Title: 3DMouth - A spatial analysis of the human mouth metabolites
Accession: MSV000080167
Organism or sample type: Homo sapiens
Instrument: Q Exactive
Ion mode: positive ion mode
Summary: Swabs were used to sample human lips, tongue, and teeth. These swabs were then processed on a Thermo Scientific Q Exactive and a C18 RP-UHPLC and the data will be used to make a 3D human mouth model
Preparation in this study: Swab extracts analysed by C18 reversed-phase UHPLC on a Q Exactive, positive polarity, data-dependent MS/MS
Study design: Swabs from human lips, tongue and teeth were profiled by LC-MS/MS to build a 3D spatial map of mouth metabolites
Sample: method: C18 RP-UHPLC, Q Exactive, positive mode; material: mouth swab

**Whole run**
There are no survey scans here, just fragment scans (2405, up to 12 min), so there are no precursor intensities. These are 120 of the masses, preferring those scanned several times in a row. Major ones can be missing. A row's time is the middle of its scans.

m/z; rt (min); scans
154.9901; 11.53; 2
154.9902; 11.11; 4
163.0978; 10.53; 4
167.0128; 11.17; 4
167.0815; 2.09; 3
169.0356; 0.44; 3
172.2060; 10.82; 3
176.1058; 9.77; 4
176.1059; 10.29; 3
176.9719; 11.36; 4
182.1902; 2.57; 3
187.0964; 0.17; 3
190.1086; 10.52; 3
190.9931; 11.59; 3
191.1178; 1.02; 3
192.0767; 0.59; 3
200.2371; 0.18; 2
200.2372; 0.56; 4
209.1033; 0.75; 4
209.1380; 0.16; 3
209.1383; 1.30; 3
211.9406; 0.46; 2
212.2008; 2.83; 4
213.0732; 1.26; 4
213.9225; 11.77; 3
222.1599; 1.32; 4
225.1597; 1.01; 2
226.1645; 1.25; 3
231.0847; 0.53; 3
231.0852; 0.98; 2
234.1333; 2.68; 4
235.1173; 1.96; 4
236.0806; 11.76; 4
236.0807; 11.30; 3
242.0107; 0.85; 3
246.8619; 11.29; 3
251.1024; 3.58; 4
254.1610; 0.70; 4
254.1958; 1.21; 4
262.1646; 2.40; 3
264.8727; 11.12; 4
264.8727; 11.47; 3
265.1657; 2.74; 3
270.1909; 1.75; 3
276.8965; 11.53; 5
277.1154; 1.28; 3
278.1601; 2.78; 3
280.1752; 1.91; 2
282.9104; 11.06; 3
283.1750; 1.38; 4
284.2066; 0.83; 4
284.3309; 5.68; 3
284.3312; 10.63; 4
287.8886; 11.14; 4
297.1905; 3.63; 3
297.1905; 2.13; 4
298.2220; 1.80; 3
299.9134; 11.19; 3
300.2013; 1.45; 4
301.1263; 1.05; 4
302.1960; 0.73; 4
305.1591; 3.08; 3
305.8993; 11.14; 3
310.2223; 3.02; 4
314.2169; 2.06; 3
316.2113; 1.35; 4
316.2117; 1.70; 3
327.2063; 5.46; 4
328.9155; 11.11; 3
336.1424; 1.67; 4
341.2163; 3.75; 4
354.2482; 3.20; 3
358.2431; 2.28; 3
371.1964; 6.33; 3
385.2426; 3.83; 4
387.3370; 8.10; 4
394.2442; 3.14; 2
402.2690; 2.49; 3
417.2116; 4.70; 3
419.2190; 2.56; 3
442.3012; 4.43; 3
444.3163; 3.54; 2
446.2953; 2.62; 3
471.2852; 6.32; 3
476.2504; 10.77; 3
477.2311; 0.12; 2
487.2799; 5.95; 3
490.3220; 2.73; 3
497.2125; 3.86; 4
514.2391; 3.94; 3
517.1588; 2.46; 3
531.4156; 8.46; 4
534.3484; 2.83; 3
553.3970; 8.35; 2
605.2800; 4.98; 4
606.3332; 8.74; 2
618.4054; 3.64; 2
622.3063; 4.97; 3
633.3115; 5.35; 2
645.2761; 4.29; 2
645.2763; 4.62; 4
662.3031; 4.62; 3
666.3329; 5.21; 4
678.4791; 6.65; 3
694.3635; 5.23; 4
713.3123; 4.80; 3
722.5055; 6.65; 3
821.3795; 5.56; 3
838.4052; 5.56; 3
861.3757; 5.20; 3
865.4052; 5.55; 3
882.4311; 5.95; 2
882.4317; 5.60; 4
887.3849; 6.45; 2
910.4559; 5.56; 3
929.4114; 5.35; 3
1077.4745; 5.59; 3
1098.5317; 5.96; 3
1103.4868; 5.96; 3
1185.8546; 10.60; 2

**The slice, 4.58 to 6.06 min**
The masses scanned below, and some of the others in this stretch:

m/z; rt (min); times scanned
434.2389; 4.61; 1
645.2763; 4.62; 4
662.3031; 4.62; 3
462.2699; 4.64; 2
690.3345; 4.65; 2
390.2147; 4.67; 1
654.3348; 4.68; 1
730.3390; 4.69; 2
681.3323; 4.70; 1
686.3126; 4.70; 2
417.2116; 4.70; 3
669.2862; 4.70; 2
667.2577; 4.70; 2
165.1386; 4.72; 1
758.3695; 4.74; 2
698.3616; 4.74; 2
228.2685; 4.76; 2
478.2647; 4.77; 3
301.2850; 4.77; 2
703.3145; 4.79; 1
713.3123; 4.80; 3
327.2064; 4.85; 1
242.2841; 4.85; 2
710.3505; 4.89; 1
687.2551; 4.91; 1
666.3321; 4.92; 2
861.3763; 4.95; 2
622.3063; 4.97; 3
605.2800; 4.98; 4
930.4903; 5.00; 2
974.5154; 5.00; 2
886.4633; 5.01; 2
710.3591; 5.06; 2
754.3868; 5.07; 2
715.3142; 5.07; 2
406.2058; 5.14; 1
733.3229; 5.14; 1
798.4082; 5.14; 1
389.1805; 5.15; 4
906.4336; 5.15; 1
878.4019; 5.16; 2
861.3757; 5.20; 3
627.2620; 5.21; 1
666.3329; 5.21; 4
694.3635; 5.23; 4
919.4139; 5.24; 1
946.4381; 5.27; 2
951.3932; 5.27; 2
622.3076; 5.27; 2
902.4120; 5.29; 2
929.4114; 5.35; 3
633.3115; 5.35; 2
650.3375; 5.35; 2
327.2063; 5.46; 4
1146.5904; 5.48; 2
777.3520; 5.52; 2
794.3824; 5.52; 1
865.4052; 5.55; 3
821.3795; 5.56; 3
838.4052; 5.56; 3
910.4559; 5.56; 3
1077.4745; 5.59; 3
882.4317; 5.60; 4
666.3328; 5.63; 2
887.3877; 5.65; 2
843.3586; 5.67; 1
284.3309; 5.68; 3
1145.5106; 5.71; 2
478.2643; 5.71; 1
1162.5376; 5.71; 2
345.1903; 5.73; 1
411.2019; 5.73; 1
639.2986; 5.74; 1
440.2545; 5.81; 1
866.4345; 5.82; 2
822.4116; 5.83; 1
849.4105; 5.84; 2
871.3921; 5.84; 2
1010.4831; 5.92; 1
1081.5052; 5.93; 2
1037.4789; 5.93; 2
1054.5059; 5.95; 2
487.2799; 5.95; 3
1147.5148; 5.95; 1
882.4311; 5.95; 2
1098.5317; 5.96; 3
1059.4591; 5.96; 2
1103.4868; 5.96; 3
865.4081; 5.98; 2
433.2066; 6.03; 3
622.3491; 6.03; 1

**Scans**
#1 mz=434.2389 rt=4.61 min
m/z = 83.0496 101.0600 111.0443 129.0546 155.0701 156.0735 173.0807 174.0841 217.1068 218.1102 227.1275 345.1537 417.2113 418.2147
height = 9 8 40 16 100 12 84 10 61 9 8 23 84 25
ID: Ion C20H36NO9+, likely [M+NH4]+ of C20H32O9; structure open. (p = 0.98).
Peak assignments:
  417.2113 C20H33O9+ (loss of NH3)
  345.1537 C16H25O8+ (loss of C4H11NO)
  227.1275 C12H19O4+
  217.1068 C10H17O5+
  173.0807 C8H13O4+
  129.0546 C6H9O3+
  111.0443 C6H7O2+
  101.0600 C5H9O2+
  83.0496 C5H7O+
Possible structures for C20H32O9 [M+NH4]+ (probability):
  O=C1CCCCC(=O)OCCOCCOC(=O)CCCCC(=O)OCCCCO1 (in silico): 0.15
  none of these: 0.85

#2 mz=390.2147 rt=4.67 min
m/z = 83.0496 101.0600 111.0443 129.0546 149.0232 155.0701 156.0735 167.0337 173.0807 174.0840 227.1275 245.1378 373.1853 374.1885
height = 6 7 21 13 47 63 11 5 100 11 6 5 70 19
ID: Ion C18H32NO8+, likely [M+NH4]+ of C18H28O8; structure open. (p = 0.97). Class: Carboxylic acids and derivatives.
Peak assignments:
  373.1853 C18H29O8+ (loss of NH3)
  245.1378 C12H21O5+
  227.1275 C12H19O4+
  173.0807 C8H13O4+
  167.0337 C8H7O4+
  149.0232 C8H5O3+
  129.0546 C6H9O3+
  111.0443 C6H7O2+
  101.0600 C5H9O2+
  83.0496 C5H7O+
Possible structures for C18H28O8 [M+NH4]+ (probability):
  O=C1CCCCC(=O)OCCOC(=O)CCCCC(=O)OCCCCO1 (in silico): 0.11
  none of these: 0.89

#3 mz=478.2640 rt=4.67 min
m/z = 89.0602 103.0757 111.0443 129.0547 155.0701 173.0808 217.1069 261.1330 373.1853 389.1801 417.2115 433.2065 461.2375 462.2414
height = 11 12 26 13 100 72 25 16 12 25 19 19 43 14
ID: Ion C22H40NO10+, likely [M+NH4]+ of C22H36O10; structure open. (p = 0.90).
Peak assignments:
  461.2375 C22H37O10+ (loss of NH3)
  433.2065 C20H33O10+ (loss of C2H7N)
  417.2115 C20H33O9+ (loss of C2H7NO)
  389.1801 C18H29O9+ (loss of C4H11NO)
  373.1853 C18H29O8+
  261.1330 C12H21O6+
  217.1069 C10H17O5+
  173.0808 C8H13O4+
  129.0547 C6H9O3+
  111.0443 C6H7O2+
  103.0757 C5H11O2+
  89.0602 C4H9O2+

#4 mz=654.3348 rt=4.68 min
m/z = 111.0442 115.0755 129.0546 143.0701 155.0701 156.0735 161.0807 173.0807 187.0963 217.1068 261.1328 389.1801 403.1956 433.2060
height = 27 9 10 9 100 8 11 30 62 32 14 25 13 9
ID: Ion C29H52NO15+, likely [M+NH4]+ of C29H48O15; structure open. (p = 0.93).
Peak assignments:
  433.2060 C20H33O10+
  403.1956 C19H31O9+
  389.1801 C18H29O9+
  261.1328 C12H21O6+
  217.1068 C10H17O5+
  187.0963 C9H15O4+
  173.0807 C8H13O4+
  161.0807 C7H13O4+
  143.0701 C7H11O3+
  129.0546 C6H9O3+
  115.0755 C6H11O2+
  111.0442 C6H7O2+
Possible structures for C29H48O15 [M+NH4]+ (probability):
  COC(=O)CCCCC(=O)OCCOCCOC(=O)CCCCC(=O)OCCOCCOC(=O)CCCCC(=O)OCCO (in silico): 0.12
  none of these: 0.88

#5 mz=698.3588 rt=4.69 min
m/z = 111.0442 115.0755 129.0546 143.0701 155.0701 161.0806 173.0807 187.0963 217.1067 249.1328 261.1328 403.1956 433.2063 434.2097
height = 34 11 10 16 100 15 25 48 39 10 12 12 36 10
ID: Ion C31H56NO16+, likely [M+NH4]+ of C31H52O16; structure open. (p = 0.92). Class: Carboxylic acids and derivatives.
Peak assignments:
  433.2063 C20H33O10+
  403.1956 C19H31O9+
  261.1328 C12H21O6+
  249.1328 C11H21O6+
  217.1067 C10H17O5+
  187.0963 C9H15O4+
  173.0807 C8H13O4+
  161.0806 C7H13O4+
  143.0701 C7H11O3+
  129.0546 C6H9O3+
  115.0755 C6H11O2+
  111.0442 C6H7O2+

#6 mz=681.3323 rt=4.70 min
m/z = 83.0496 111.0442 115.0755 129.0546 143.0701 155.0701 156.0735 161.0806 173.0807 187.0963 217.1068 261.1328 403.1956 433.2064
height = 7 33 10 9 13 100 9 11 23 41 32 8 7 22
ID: Comes out with scan 5, and the two masses fit one molecule, C31H52O16, as [M+NH4]+ there and [M+H]+ here. So this ion is probably C31H53O16+.
Peak assignments:
  433.2064 C20H33O10+
  403.1956 C19H31O9+
  261.1328 C12H21O6+
  217.1068 C10H17O5+
  187.0963 C9H15O4+
  173.0807 C8H13O4+
  161.0806 C7H13O4+
  143.0701 C7H11O3+
  129.0546 C6H9O3+
  115.0755 C6H11O2+
  111.0442 C6H7O2+
  83.0496 C5H7O+

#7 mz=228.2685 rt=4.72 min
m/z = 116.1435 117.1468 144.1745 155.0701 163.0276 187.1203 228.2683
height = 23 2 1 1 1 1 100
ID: Composition C15H34N+; not identified further. (p = 1.00).
Peak assignments:
  228.2683 C15H34N+ precursor
  116.1435 C7H18N+

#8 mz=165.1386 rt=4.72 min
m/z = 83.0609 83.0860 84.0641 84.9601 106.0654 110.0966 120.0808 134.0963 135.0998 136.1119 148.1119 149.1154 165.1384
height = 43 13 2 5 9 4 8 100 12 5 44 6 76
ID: Ion C10H17N2+, likely [M+H]+ of C10H16N2; structure open. (p = 0.98).
Peak assignments:
  165.1384 C10H17N2+ precursor
  148.1119 C10H14N+ (loss of NH3)
  136.1119 C9H14N+ (loss of CH3N)
  134.0963 C9H12N+ (loss of CH5N)
  120.0808 C8H10N+ (loss of C2H7N)
  106.0654 C7H8N+ (loss of C3H9N)
  83.0860 C6H11+ (loss of C4H6N2)
  83.0609 C4H7N2+ (loss of C6H10)
Possible structures for C10H16N2 [M+H]+ (probability):
  CNC=C(C#N)C1CCCCC1 (in silico): 0.06
  3-cyclohexyl-2-(methylamino)prop-2-enenitrile, CNC(C#N)=CC1CCCCC1: 0.04
  none of these: 0.90

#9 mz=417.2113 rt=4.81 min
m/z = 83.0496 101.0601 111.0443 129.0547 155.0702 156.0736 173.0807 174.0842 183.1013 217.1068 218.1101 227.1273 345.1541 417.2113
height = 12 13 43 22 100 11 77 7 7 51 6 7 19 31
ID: Composition C20H33O9+; not identified further. Possibly formed in the source. (p = 0.90).
Peak assignments:
  417.2113 C20H33O9+ precursor
  345.1541 C16H25O8+ (loss of C4H8O)
  227.1273 C12H19O4+
  217.1068 C10H17O5+
  183.1013 C10H15O3+
  173.0807 C8H13O4+
  129.0547 C6H9O3+
  111.0443 C6H7O2+
  101.0601 C5H9O2+
  83.0496 C5H7O+

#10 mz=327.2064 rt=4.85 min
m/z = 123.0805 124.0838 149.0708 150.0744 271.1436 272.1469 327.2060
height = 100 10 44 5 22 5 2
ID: Ion C20H27N2O2+, likely [M+H]+ of C20H26N2O2; structure open. (p = 0.97). Class: Benzene and substituted derivatives.
Peak assignments:
  327.2060 C20H27N2O2+ precursor
  271.1436 C16H19N2O2+ (loss of C4H8)
  149.0708 C8H9N2O+
  123.0805 C8H11O+

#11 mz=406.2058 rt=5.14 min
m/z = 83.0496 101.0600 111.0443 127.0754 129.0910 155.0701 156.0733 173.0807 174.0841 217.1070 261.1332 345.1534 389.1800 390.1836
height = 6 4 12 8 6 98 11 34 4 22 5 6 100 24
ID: Tentatively 1,4,7,14,17-pentaoxacyclotricosane-8,13,18,23-tetrone, O=C1CCCCC(=O)OCCOC(=O)CCCCC(=O)OCCOCCO1 or a related isomer (C18H28O9, [M+NH4]+). (p = 0.53). Class: Carboxylic acids and derivatives.
Peak assignments:
  389.1800 C18H29O9+ (loss of NH3)
  345.1534 C16H25O8+ (loss of C2H7NO)
  261.1332 C12H21O6+
  217.1070 C10H17O5+
  173.0807 C8H13O4+
  129.0910 C7H13O2+
  127.0754 C7H11O2+
  111.0443 C6H7O2+
  83.0496 C5H7O+
Possible structures for C18H28O9 [M+NH4]+ (probability):
  1,4,7,14,17-pentaoxacyclotricosane-8,13,18,23-tetrone, O=C1CCCCC(=O)OCCOC(=O)CCCCC(=O)OCCOCCO1: 0.38
  none of these: 0.62

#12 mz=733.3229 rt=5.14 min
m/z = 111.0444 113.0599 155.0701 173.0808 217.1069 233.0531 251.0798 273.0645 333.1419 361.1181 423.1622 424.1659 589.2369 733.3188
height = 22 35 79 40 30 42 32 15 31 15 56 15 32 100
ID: Not annotated.

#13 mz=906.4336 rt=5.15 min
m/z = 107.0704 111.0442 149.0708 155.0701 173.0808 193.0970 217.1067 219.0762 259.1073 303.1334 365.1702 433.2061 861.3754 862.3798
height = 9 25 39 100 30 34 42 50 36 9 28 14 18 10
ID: Mass differences fit C2H7N to 861.3754. By mass alone: 107.0704 C4H11O3+.

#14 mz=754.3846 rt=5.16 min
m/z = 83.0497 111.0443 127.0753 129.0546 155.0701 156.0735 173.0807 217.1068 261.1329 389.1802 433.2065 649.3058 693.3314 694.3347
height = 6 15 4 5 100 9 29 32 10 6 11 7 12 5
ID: Ion C34H60NO17+, likely [M+NH4]+ of C34H56O17; structure open. (p = 0.85).
Peak assignments:
  693.3314 C32H53O16+ (loss of C2H7NO)
  649.3058 C30H49O15+
  433.2065 C20H33O10+
  389.1802 C18H29O9+
  261.1329 C12H21O6+
  217.1068 C10H17O5+
  173.0807 C8H13O4+
  129.0546 C6H9O3+
  127.0753 C7H11O2+
  111.0443 C6H7O2+
  83.0497 C5H7O+

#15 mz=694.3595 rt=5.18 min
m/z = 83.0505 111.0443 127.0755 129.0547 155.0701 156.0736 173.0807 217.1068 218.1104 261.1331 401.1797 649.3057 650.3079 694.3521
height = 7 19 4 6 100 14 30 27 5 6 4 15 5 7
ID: Mass differences fit C2H7N to 649.3057. By mass alone: 83.0505 C5H7O+.

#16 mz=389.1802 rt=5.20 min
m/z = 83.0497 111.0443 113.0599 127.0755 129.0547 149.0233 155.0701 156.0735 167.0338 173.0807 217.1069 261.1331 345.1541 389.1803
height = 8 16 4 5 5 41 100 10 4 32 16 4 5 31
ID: Tentatively 1,4,7,14,17-pentaoxacyclotricosane-8,13,18,23-tetrone, O=C1CCCCC(=O)OCCOC(=O)CCCCC(=O)OCCOCCO1 (C18H28O9, [M+H]+). (p = 0.65).
Peak assignments:
  389.1803 C18H29O9+ precursor
  345.1541 C16H25O8+ (loss of C2H4O)
  217.1069 C10H17O5+
  173.0807 C8H13O4+
  149.0233 C8H5O3+
  129.0547 C6H9O3+
  127.0755 C7H11O2+
  111.0443 C6H7O2+
  83.0497 C5H7O+
Possible structures for C18H28O9 [M+H]+ (probability):
  1,4,7,14,17-pentaoxacyclotricosane-8,13,18,23-tetrone, O=C1CCCCC(=O)OCCOC(=O)CCCCC(=O)OCCOCCO1: 0.65
  none of these: 0.35

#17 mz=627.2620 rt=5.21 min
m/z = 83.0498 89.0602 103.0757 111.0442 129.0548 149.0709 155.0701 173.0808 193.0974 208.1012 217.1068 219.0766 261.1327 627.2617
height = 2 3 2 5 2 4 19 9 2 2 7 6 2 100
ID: Ion formula probably C28H44NaO14+. Another ion of the same compound would help confirm this. (p = 0.70).
Peak assignments:
  627.2617 C28H44NaO14+ precursor
  173.0808 C8H13O4+
  129.0548 C6H9O3+
  111.0442 C6H7O2+
  103.0757 C5H11O2+
  89.0602 C4H9O2+
  83.0498 C5H7O+

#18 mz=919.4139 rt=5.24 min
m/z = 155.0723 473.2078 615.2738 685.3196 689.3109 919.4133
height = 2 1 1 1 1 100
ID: Ion formula probably C41H68NaO21+. Another ion of the same compound would help confirm this.

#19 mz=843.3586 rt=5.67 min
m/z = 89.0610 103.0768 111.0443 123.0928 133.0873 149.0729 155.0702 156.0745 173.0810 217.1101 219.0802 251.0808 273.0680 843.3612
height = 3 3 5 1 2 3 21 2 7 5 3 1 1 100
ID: Ion C38H60NaO19+, likely [M+Na]+ of C38H60O19; structure open. Another ion of the same compound would help confirm this. (p = 0.80).
Peak assignments:
  843.3612 C38H60NaO19+ precursor
  173.0810 C8H13O4+
  111.0443 C6H7O2+
  103.0768 C5H11O2+
  89.0610 C4H9O2+

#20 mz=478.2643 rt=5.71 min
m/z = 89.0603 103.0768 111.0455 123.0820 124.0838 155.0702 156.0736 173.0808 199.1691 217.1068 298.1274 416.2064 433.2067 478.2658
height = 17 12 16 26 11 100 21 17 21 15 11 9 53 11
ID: Mass differences fit C2H7N to 433.2067. By mass alone: 123.0820 C8H11O+, 111.0455 C6H7O2+, 103.0768 C5H11O2+, 89.0603 C4H9O2+. Possible markers: 89.0603 (polyethylene glycol unit).

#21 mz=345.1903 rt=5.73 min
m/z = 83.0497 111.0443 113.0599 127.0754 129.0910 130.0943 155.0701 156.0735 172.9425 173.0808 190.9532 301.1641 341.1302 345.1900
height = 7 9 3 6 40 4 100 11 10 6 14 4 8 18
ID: Formula candidates: C17H29O7+ 0.31.

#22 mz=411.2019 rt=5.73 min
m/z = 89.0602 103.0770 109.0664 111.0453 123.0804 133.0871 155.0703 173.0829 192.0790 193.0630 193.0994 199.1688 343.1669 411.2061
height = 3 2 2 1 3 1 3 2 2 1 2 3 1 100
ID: By mass alone: 111.0453 C6H7O2+, 89.0602 C4H9O2+. Possible markers: 89.0602 (polyethylene glycol unit).

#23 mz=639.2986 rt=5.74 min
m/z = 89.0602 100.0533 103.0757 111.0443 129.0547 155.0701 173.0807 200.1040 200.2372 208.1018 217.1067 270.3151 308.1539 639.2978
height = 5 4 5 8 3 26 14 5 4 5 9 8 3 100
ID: By mass alone: 89.0602 C4H9O2+. Possible markers: 89.0602 (polyethylene glycol unit).

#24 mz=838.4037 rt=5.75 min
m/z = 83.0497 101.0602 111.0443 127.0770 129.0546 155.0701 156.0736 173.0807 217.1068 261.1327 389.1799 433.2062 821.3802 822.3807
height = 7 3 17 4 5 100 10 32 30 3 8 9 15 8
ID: Ion C38H64NO19+, likely [M+NH4]+ of C38H60O19; structure open. (p = 0.89).
Peak assignments:
  822.3807 C37H60NO19+ (loss of CH4)
  821.3802 C38H61O19+ (loss of NH3)
  433.2062 C20H33O10+
  389.1799 C18H29O9+
  217.1068 C10H17O5+
  173.0807 C8H13O4+
  129.0546 C6H9O3+
  111.0443 C6H7O2+
  83.0497 C5H7O+

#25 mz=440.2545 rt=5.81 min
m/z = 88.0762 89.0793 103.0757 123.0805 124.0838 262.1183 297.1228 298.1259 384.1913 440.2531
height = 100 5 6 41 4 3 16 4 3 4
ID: Ion formula probably C25H34N3O4+. (p = 0.82).
Peak assignments:
  440.2531 C25H34N3O4+ precursor
  297.1228 C17H17N2O3+
  123.0805 C8H11O+
  103.0757 C5H11O2+
  88.0762 C4H10NO+

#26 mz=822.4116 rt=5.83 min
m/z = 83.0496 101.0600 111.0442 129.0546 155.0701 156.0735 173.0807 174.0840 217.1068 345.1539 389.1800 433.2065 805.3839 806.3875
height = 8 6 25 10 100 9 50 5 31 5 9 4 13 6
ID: Ion formula probably C38H64NO18+. Another ion of the same compound would help confirm this. (p = 0.81).
Peak assignments:
  805.3839 C38H61O18+ (loss of NH3)
  433.2065 C20H33O10+
  389.1800 C18H29O9+
  345.1539 C16H25O8+
  217.1068 C10H17O5+
  173.0807 C8H13O4+
  129.0546 C6H9O3+
  111.0442 C6H7O2+
  101.0600 C5H9O2+
  83.0496 C5H7O+

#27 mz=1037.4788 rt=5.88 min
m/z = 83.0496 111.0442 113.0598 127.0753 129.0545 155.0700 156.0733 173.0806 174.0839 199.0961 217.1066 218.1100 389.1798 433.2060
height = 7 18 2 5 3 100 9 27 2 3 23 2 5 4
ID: Ion formula probably C48H77O24+. (p = 0.85).
Peak assignments:
  433.2060 C20H33O10+
  389.1798 C18H29O9+
  217.1066 C10H17O5+
  173.0806 C8H13O4+
  127.0753 C7H11O2+
  111.0442 C6H7O2+
  83.0496 C5H7O+

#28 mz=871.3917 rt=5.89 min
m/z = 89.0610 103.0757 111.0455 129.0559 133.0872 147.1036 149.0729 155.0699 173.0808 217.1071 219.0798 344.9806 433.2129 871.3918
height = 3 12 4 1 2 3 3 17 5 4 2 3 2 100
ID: By mass alone: 111.0455 C6H7O2+, 89.0610 C4H9O2+. Possible markers: 89.0610 (polyethylene glycol unit).

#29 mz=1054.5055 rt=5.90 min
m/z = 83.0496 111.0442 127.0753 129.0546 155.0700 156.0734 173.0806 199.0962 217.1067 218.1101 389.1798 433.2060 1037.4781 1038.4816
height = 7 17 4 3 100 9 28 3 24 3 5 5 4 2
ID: Ion formula probably C48H80NO24+. (p = 0.69).
Peak assignments:
  433.2060 C20H33O10+
  389.1798 C18H29O9+
  217.1067 C10H17O5+
  173.0806 C8H13O4+
  127.0753 C7H11O2+
  111.0442 C6H7O2+
  83.0496 C5H7O+

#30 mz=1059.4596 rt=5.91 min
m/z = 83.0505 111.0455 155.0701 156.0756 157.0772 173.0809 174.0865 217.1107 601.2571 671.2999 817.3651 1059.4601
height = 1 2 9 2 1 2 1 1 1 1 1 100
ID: Ion C48H76NaO24+, likely [M+Na]+ of C48H76O24; structure open. Another ion of the same compound would help confirm this. (p = 0.72).
Peak assignments:
  1059.4601 C48H76NaO24+ precursor
  671.2999 C25H51O20+
  601.2571 C21H45O19+
  173.0809 C8H13O4+
  111.0455 C6H7O2+
  83.0505 C5H7O+

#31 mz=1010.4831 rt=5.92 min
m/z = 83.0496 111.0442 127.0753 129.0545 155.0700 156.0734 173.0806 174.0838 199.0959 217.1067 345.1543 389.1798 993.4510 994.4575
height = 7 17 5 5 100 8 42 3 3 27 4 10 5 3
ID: Ion formula probably C46H76NO23+. (p = 0.58).
Peak assignments:
  993.4510 C46H73O23+ (loss of NH3)
  389.1798 C18H29O9+
  217.1067 C10H17O5+
  173.0806 C8H13O4+
  129.0545 C6H9O3+
  127.0753 C7H11O2+
  111.0442 C6H7O2+
  83.0496 C5H7O+

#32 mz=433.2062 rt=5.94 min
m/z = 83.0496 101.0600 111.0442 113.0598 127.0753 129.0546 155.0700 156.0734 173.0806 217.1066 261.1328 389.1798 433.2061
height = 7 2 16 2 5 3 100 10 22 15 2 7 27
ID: Tentatively 1,4,7,14,17,20-hexaoxacyclohexacosane-8,13,21,26-tetrone, O=C1CCCCC(=O)OCCOCCOC(=O)CCCCC(=O)OCCOCCO1 (C20H32O10, [M+H]+). (p = 0.67). Class: Carboxylic acids and derivatives.
Peak assignments:
  433.2061 C20H33O10+ precursor
  389.1798 C18H29O9+ (loss of C2H4O)
  217.1066 C10H17O5+
  173.0806 C8H13O4+
  127.0753 C7H11O2+
  111.0442 C6H7O2+
  83.0496 C5H7O+
Possible structures for C20H32O10 [M+H]+ (probability):
  1,4,7,14,17,20-hexaoxacyclohexacosane-8,13,21,26-tetrone, O=C1CCCCC(=O)OCCOCCOC(=O)CCCCC(=O)OCCOCCO1: 0.67
  none of these: 0.33

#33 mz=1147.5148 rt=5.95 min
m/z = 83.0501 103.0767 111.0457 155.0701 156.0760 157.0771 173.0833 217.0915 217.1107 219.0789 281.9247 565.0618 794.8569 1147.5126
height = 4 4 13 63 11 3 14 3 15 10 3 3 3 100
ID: By mass alone: 103.0767 C5H11O2+, 83.0501 C5H7O+.

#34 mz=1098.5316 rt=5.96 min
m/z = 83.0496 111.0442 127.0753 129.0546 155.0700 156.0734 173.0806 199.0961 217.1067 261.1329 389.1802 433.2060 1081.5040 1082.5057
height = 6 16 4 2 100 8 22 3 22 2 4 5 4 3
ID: Ion C50H84NO25+, likely [M+NH4]+ of C50H80O25; structure open. (p = 0.75).
Peak assignments:
  433.2060 C20H33O10+
  389.1802 C18H29O9+
  217.1067 C10H17O5+
  173.0806 C8H13O4+
  111.0442 C6H7O2+
  83.0496 C5H7O+

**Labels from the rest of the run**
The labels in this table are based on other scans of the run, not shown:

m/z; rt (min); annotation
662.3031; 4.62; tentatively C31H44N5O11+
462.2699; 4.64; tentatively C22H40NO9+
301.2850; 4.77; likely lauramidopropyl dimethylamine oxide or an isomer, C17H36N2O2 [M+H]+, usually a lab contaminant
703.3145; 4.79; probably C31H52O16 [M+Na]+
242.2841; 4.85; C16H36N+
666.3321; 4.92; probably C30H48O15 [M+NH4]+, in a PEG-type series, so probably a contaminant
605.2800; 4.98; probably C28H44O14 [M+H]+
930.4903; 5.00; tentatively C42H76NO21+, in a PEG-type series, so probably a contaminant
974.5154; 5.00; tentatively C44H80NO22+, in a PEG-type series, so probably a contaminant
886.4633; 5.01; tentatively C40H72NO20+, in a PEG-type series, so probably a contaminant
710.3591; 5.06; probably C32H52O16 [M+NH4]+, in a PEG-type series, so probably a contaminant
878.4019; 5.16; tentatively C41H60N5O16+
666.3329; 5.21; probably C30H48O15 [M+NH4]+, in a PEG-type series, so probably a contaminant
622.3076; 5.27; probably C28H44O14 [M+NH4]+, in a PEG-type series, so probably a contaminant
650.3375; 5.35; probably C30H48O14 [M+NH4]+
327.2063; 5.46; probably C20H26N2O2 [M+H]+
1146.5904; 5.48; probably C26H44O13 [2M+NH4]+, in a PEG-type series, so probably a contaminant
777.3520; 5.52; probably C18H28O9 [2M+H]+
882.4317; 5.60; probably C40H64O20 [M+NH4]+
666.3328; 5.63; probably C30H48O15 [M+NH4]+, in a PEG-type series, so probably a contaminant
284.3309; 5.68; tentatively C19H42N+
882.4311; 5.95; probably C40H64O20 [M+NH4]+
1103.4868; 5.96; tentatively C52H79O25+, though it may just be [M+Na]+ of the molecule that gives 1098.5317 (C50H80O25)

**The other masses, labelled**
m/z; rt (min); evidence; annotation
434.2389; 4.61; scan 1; probably C20H32O9 [M+NH4]+
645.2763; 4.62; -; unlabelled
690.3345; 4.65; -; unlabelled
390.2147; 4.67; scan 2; probably C18H28O8 [M+NH4]+
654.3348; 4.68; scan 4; probably C29H48O15 [M+NH4]+
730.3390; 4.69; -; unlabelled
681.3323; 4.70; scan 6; probably C31H52O16 [M+H]+
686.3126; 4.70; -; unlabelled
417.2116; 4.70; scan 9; C20H33O9+
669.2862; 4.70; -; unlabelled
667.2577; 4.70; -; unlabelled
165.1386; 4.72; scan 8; probably C10H16N2 [M+H]+
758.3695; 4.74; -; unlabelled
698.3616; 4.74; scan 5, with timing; probably [M+NH4]+ of the molecule that gives 681.3323 (C31H52O16)
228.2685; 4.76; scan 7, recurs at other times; C15H34N+ (perhaps background, or a peak's tail)
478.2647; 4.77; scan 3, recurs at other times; probably C22H36O10 [M+NH4]+ (perhaps background, or a peak's tail)
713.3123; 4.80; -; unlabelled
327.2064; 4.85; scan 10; probably C20H26N2O2 [M+H]+
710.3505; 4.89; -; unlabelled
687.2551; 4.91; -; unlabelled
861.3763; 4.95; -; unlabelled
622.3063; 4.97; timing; probably [M+NH4]+ of the molecule that gives 605.2800 (C28H44O14)
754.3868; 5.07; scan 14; probably C34H56O17 [M+NH4]+, in a PEG-type series, so probably a contaminant
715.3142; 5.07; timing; probably [M+Na]+ of the molecule that gives 710.3591 (C32H52O16), in a PEG-type series, so probably a contaminant
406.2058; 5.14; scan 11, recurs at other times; tentatively 1,4,7,14,17-pentaoxacyclotricosane-8,13,18,23-tetrone or an isomer, C18H28O9 [M+NH4]+, usually a lab contaminant (perhaps background, or a peak's tail)
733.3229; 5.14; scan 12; unlabelled
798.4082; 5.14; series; likely a PEG-type polymer or detergent, one of a series 44.026 Da apart in neutral mass
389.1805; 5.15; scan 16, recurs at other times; tentatively 1,4,7,14,17-pentaoxacyclotricosane-8,13,18,23-tetrone, C18H28O9 [M+H]+, usually a lab contaminant (perhaps background, or a peak's tail)
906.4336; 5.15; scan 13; unlabelled
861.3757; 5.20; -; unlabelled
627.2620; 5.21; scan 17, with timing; probably [M+Na]+ of the molecule that gives 622.3076 (C28H44O14), in a PEG-type series, so probably a contaminant
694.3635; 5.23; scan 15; unlabelled
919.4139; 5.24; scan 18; tentatively C41H68NaO21+
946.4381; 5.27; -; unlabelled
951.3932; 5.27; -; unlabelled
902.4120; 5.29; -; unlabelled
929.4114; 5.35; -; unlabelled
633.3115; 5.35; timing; probably [M+H]+ of the molecule that gives 650.3375 (C30H48O14)
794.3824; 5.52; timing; probably [2M+NH4]+ of the molecule that gives 777.3520 (C18H28O9)
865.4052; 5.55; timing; probably [M+H]+ of the molecule that gives 882.4317 (C40H64O20)
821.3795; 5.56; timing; probably [M+H]+ of the molecule that gives 838.4052 (C38H60O19)
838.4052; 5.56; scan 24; probably C38H60O19 [M+NH4]+
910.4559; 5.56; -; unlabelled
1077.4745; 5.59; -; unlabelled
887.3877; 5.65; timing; probably [M+Na]+ of the molecule that gives 882.4317 (C40H64O20)
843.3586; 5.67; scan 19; probably C38H60O19 [M+Na]+
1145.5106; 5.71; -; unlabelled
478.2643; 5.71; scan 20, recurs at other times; unlabelled (perhaps background, or a peak's tail)
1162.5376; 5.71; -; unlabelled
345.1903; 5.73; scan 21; unlabelled
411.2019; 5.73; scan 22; unlabelled
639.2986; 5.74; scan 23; unlabelled
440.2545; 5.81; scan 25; tentatively C25H34N3O4+
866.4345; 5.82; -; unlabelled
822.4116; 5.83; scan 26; tentatively C38H64NO18+
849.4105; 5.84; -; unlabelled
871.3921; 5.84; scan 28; unlabelled
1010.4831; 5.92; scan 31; tentatively C46H76NO23+
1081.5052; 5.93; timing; probably [M+H]+ of the molecule that gives 1098.5317 (C50H80O25)
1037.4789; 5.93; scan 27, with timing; probably [M+H]+ of the molecule that gives 1059.4591 (C48H76O24)
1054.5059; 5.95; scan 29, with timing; probably [M+NH4]+ of the molecule that gives 1059.4591 (C48H76O24)
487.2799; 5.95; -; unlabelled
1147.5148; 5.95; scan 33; unlabelled
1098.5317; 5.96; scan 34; probably C50H80O25 [M+NH4]+
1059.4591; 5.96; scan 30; probably C48H76O24 [M+Na]+
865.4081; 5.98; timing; probably [M+H]+ of the molecule that gives 882.4311 (C40H64O20)
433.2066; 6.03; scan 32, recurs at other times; tentatively 1,4,7,14,17,20-hexaoxacyclohexacosane-8,13,21,26-tetrone, C20H32O10 [M+H]+, usually a lab contaminant (perhaps background, or a peak's tail)
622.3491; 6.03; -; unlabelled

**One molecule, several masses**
- At 4.70 min, 2 masses probably come from one molecule, C31H52O16: 681.3323 [M+H]+ and 698.3616 [M+NH4]+.
- At 4.98 min, 2 masses probably come from one molecule, C28H44O14: 605.2800 [M+H]+ and 622.3063 [M+NH4]+.
- At 5.06 min, 2 masses probably come from one molecule, C32H52O16, in a PEG-type series, so probably a contaminant: 710.3591 [M+NH4]+ and 715.3142 [M+Na]+.
- At 5.27 min, 2 masses probably come from one molecule, C28H44O14, in a PEG-type series, so probably a contaminant: 622.3076 [M+NH4]+ and 627.2620 [M+Na]+.
- At 5.35 min, 2 masses probably come from one molecule, C30H48O14: 650.3375 [M+NH4]+ and 633.3115 [M+H]+.
- At 5.52 min, 2 masses probably come from one molecule, C18H28O9: 777.3520 [2M+H]+ and 794.3824 [2M+NH4]+.
- At 5.56 min, 2 masses probably come from one molecule, C38H60O19: 838.4052 [M+NH4]+ and 821.3795 [M+H]+.
- At 5.60 min, 3 masses probably come from one molecule, C40H64O20: 882.4317 [M+NH4]+, 865.4052 [M+H]+ and 887.3877 [M+Na]+.
- At 5.95 min, 2 masses probably come from one molecule, C40H64O20: 882.4311 [M+NH4]+ and 865.4081 [M+H]+.
- At 5.96 min, 2 masses probably come from one molecule, C50H80O25: 1098.5317 [M+NH4]+ and 1081.5052 [M+H]+.
- At 5.96 min, 3 masses probably come from one molecule, C48H76O24: 1059.4591 [M+Na]+, 1037.4789 [M+H]+ and 1054.5059 [M+NH4]+.